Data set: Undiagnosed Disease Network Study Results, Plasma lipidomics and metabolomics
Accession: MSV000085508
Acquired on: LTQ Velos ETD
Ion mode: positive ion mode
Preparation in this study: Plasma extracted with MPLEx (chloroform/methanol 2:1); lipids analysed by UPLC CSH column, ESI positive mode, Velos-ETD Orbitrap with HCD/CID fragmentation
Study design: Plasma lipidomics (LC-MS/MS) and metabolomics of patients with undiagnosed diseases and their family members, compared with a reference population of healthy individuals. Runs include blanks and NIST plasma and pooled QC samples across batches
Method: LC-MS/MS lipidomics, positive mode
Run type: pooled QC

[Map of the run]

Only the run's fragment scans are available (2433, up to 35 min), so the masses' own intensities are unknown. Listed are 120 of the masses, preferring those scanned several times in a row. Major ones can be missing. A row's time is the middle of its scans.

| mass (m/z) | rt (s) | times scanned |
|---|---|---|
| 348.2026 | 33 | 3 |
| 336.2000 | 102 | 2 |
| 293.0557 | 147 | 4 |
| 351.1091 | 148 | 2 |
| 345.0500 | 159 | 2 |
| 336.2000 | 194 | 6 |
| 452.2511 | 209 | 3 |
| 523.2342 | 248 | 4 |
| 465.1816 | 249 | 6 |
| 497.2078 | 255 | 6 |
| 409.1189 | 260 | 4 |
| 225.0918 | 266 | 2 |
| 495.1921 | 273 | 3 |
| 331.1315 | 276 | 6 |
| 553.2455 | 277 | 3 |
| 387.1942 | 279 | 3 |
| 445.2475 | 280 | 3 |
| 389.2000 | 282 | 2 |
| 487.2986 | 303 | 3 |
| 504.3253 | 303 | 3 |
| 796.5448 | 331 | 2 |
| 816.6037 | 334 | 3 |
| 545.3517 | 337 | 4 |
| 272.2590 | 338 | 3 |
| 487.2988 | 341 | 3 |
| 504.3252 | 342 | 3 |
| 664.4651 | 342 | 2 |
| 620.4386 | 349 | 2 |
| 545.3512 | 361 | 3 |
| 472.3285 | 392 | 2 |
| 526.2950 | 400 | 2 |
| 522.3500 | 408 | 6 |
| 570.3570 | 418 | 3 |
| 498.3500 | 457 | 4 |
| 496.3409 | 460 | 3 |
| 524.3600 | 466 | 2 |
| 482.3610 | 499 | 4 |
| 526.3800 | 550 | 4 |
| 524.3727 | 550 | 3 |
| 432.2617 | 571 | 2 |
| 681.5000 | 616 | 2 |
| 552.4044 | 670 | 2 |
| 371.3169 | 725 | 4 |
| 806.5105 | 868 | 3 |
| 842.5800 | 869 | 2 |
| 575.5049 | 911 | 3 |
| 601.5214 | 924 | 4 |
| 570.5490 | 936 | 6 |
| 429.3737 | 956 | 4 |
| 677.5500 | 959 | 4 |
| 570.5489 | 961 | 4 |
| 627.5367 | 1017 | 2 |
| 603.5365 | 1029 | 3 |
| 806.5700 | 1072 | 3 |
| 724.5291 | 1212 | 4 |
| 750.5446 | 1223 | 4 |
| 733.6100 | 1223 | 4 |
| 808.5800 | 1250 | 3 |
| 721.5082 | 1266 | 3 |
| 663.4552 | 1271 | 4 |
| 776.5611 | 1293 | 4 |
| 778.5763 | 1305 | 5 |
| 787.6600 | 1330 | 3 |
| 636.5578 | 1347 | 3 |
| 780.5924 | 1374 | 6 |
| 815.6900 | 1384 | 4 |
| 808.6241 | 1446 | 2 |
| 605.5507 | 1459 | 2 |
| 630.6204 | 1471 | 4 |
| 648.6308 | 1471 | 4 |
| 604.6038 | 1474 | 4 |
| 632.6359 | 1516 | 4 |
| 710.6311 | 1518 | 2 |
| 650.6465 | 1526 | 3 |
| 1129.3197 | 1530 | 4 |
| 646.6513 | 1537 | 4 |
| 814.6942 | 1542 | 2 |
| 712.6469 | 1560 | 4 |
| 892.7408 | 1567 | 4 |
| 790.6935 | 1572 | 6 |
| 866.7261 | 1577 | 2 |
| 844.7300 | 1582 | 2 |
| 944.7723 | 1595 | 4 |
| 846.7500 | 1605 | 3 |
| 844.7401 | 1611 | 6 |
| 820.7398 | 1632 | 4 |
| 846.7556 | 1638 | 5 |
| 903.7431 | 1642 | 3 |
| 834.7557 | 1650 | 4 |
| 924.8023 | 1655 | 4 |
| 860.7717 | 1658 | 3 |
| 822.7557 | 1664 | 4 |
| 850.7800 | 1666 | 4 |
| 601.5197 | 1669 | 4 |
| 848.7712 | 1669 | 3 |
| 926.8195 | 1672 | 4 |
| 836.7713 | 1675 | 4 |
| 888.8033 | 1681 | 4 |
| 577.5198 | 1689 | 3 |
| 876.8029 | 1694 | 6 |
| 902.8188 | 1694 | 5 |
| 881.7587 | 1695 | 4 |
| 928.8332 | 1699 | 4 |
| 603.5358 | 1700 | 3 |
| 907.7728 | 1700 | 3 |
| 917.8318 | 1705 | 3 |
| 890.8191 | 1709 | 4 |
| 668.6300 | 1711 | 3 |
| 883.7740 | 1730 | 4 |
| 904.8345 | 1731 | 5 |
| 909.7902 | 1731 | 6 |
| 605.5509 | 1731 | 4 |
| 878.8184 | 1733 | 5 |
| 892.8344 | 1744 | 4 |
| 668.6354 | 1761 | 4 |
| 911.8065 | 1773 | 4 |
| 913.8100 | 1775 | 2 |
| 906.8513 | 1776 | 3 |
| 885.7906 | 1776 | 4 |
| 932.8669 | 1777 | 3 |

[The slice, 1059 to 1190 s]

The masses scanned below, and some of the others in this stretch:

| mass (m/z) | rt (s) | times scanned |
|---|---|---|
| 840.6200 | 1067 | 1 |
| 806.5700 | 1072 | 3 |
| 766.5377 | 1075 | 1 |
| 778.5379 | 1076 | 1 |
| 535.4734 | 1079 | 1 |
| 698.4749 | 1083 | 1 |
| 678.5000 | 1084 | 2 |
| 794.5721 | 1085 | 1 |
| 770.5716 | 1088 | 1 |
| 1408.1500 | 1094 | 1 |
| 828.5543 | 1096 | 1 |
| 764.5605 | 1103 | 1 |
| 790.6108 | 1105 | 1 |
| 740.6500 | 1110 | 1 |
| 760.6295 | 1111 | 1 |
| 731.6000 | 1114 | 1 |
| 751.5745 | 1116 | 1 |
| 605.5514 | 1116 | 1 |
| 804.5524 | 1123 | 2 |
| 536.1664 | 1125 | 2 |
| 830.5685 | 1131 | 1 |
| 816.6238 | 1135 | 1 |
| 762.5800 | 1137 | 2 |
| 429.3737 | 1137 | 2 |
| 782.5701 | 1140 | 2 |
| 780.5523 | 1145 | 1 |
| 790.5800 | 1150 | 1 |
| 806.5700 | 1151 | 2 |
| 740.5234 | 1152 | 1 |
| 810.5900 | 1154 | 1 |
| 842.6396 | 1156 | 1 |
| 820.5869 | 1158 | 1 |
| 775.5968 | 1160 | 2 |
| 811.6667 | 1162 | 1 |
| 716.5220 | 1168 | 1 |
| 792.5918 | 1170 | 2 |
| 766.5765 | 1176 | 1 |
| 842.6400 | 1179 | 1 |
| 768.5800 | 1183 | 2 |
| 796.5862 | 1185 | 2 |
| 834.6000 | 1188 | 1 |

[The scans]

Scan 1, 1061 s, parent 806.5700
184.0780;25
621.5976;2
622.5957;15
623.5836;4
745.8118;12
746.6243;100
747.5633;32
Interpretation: Tentative composition C46H81NO8P+. Some main peaks are unassigned, so the spectrum may be mixed.

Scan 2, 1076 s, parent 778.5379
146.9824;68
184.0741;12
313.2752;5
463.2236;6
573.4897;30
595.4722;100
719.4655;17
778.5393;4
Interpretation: Tentative composition C42H78NNaO8P+. Class: Glycerophospholipids.
Peak formulas, by exact mass:
  778.5393: precursor
  719.4655: C39H69NaO8P+ (C3H9N lost)
  463.2236: C23H37NaO6P+
  313.2752: C19H37O3+
  146.9824: C2H5NaO4P+

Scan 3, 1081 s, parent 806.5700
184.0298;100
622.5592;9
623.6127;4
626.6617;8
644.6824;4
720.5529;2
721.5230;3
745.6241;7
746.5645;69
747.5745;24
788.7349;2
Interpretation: Tentative composition C46H81NO8P+.
Peak formulas, by exact mass:
  747.5745: C45H80O6P+ (CHNO2 lost)
  746.5645: C45H79O6P+•
  623.6127: C44H79O+ (C2H2NO7P lost)
  622.5592: C42H72NO2+ (C4H9O6P lost)
  184.0298: C8H9O3P+•

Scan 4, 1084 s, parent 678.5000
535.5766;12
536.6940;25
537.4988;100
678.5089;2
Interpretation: Tentative composition C44H69ClNO2+. This scan alone may not settle the call.

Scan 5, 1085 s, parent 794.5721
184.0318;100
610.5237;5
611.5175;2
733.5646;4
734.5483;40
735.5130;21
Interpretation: C45H81NO8P+; most likely C45H80NO8P as [M+H]+. No structure assigned.
Peak formulas, by exact mass:
  734.5483: C43H77NO6P+ (C2H4O2 lost)
  610.5237: C40H68NO3+ (C5H13O5P lost)

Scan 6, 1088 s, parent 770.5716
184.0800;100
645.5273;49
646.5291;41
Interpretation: Composition C43H81NO8P+; not identified further. This scan alone may not settle the call.

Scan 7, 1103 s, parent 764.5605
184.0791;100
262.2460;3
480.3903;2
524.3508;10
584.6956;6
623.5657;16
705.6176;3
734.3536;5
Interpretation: Tentative composition C44H79NO7P+. Some main peaks are unassigned, so the spectrum may be mixed.

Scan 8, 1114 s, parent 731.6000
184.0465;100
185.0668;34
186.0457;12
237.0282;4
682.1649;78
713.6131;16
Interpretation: Tentative composition C41H82N2O6P+. What was isolated is the M+2 isotope of that ion.

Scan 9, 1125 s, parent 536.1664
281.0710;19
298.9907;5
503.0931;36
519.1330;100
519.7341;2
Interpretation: Reads as siloxane background ion. This scan alone may not settle the call.

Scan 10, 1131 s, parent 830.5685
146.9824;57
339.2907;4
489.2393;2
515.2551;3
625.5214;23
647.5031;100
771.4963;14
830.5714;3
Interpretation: C46H82NNaO8P+; most likely C46H82NO8P as [M+Na]+. No structure assigned. Class: Glycerophospholipids.
Peak formulas, by exact mass:
  830.5714: precursor
  771.4963: C43H73NaO8P+ (C3H9N lost)
  339.2907: C21H39O3+
  146.9824: C2H5NaO4P+

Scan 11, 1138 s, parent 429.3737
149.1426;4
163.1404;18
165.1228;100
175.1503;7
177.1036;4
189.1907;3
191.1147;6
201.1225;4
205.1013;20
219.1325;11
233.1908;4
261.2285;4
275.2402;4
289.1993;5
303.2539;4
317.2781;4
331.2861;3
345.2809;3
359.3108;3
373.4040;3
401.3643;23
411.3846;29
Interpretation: Composition C29H49O2+; not identified further. This scan alone may not settle the call. Some main peaks are unassigned, so the spectrum may be mixed.

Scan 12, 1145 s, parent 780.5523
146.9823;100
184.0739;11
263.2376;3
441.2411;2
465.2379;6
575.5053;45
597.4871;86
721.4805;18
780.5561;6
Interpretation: C42H80NNaO8P+; most likely C42H80NO8P as [M+Na]+. No structure assigned. Class: Glycerophospholipids.
Peak formulas, by exact mass:
  780.5561: precursor
  721.4805: C39H71NaO8P+ (C3H9N lost)
  465.2379: C23H39NaO6P+
  146.9823: C2H5NaO4P+

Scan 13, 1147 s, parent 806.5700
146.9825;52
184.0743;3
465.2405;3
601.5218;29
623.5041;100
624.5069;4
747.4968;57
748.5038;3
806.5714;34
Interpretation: Tentative composition C44H82NNaO8P+. Class: Glycerophospholipids.
Peak formulas, by exact mass:
  806.5714: precursor
  747.4968: C41H73NaO8P+ (C3H9N lost)
  146.9825: C2H5NaO4P+

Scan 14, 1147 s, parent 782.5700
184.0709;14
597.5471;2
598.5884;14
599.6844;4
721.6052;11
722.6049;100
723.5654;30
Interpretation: Tentative composition C44H81NO8P+. This scan alone may not settle the call. Some main peaks are unassigned, so the spectrum may be mixed.

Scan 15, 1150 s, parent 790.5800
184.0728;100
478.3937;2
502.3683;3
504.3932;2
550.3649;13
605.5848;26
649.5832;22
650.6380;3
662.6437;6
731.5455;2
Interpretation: Lipid: PC O-38:7 (C46H80NO7P, [M+H]+).
Peak formulas, by exact mass:
  550.3649: C31H53NO5P+

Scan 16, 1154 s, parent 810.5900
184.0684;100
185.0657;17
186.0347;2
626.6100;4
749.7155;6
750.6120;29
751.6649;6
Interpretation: Tentative composition C49H80NO8+. Some main peaks are unassigned, so the spectrum may be mixed.

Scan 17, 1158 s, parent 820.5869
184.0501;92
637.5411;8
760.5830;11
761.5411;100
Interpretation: Tentative composition C47H83NO8P+.
Peak formulas, by exact mass:
  761.5411: C44H76NO7P+•
  760.5830: C46H81O6P+•

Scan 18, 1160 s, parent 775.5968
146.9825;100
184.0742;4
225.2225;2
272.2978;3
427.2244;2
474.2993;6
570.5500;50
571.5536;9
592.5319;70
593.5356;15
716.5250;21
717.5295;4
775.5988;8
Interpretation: Tentative composition C42H84N2O8P+. This scan alone may not settle the call.
Peak formulas, by exact mass:
  775.5988: precursor
  716.5250: C39H75NO8P+ (C3H9N lost)
  592.5319: C37H70NO4+ (C5H14NO4P lost)
  474.2993: C24H45NO6P+
  184.0742: C5H15NO4P+

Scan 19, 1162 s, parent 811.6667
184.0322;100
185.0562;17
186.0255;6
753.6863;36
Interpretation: A weak lead: SM 42:3;O2, C47H91N2O6P, [M+H]+. This scan alone may not settle the call.

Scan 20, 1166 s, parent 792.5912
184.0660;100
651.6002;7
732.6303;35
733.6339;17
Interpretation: Tentative composition C46H83NO7P+.

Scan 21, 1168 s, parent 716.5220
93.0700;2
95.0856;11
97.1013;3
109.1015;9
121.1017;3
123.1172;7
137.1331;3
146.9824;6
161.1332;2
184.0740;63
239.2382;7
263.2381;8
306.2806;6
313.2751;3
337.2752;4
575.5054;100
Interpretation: Composition C39H75NO8P+; not identified further.
Peak formulas, by exact mass:
  575.5054: C37H67O4+ (C2H8NO4P lost)
  306.2806: C20H36NO+
  263.2381: C18H31O+
  239.2382: C16H31O+
  184.0740: C5H15NO4P+
  123.1172: C9H15+
  109.1015: C8H13+
  95.0856: C7H11+

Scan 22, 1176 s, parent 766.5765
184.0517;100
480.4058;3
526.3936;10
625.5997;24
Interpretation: Tentative composition C44H81NO7P+. This scan alone may not settle the call.
Peak formulas, by exact mass:
  184.0517: C12H8O2+•

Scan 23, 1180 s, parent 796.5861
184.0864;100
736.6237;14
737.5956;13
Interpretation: Tentative composition C45H83NO8P+. This scan alone may not settle the call.

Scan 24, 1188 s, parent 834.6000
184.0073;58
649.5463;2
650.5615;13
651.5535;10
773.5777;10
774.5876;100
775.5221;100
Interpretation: Tentative composition C48H85NO8P+. This scan alone may not settle the call.

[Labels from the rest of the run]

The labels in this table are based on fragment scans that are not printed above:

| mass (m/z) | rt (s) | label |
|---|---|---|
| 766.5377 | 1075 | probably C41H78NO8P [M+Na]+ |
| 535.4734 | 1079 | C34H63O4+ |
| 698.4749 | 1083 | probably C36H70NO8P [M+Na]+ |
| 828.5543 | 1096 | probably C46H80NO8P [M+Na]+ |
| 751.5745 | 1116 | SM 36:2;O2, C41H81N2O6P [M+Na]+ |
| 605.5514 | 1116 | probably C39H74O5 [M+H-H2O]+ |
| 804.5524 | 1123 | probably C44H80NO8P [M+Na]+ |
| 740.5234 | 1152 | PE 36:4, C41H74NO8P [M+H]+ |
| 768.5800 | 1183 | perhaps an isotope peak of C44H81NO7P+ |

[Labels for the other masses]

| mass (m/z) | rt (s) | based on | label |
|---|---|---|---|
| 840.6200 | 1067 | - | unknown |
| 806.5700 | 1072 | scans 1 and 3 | tentatively C46H81NO8P+ (the spectrum may be mixed) |
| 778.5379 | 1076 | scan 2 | tentatively C42H78NNaO8P+ |
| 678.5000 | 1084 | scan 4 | tentatively C44H69ClNO2+ |
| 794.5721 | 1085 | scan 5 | probably C45H80NO8P [M+H]+ |
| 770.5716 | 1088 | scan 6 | probably C43H81NO8P+ |
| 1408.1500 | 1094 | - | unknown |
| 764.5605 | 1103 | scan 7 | tentatively C44H79NO7P+ (the spectrum may be mixed) |
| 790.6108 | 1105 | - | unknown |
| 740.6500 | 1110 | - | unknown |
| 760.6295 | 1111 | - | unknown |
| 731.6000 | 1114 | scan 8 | perhaps an isotope peak of C41H82N2O6P+ |
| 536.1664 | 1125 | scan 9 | probably a siloxane background ion |
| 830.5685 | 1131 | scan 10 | probably C46H82NO8P [M+Na]+ |
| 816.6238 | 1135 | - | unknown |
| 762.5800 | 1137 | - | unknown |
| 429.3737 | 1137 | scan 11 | probably C29H49O2+ (the spectrum may be mixed) |
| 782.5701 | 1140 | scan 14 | tentatively C44H81NO8P+ (the spectrum may be mixed) |
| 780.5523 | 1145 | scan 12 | probably C42H80NO8P [M+Na]+ |
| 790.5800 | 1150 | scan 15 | PC O-38:7, C46H80NO7P [M+H]+ |
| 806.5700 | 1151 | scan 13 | tentatively C44H82NNaO8P+ |
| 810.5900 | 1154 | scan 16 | tentatively C49H80NO8+ (the spectrum may be mixed) |
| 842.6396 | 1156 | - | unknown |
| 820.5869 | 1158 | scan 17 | tentatively C47H83NO8P+ |
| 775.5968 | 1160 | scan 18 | tentatively C42H84N2O8P+ |
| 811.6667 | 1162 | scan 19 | tentatively SM 42:3;O2, C47H91N2O6P [M+H]+ |
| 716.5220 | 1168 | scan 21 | C39H75NO8P+ |
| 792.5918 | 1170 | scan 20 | tentatively C46H83NO7P+ |
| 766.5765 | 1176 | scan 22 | tentatively C44H81NO7P+ |
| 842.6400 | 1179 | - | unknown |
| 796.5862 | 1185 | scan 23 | tentatively C45H83NO8P+ |
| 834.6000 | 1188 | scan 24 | tentatively C48H85NO8P+ |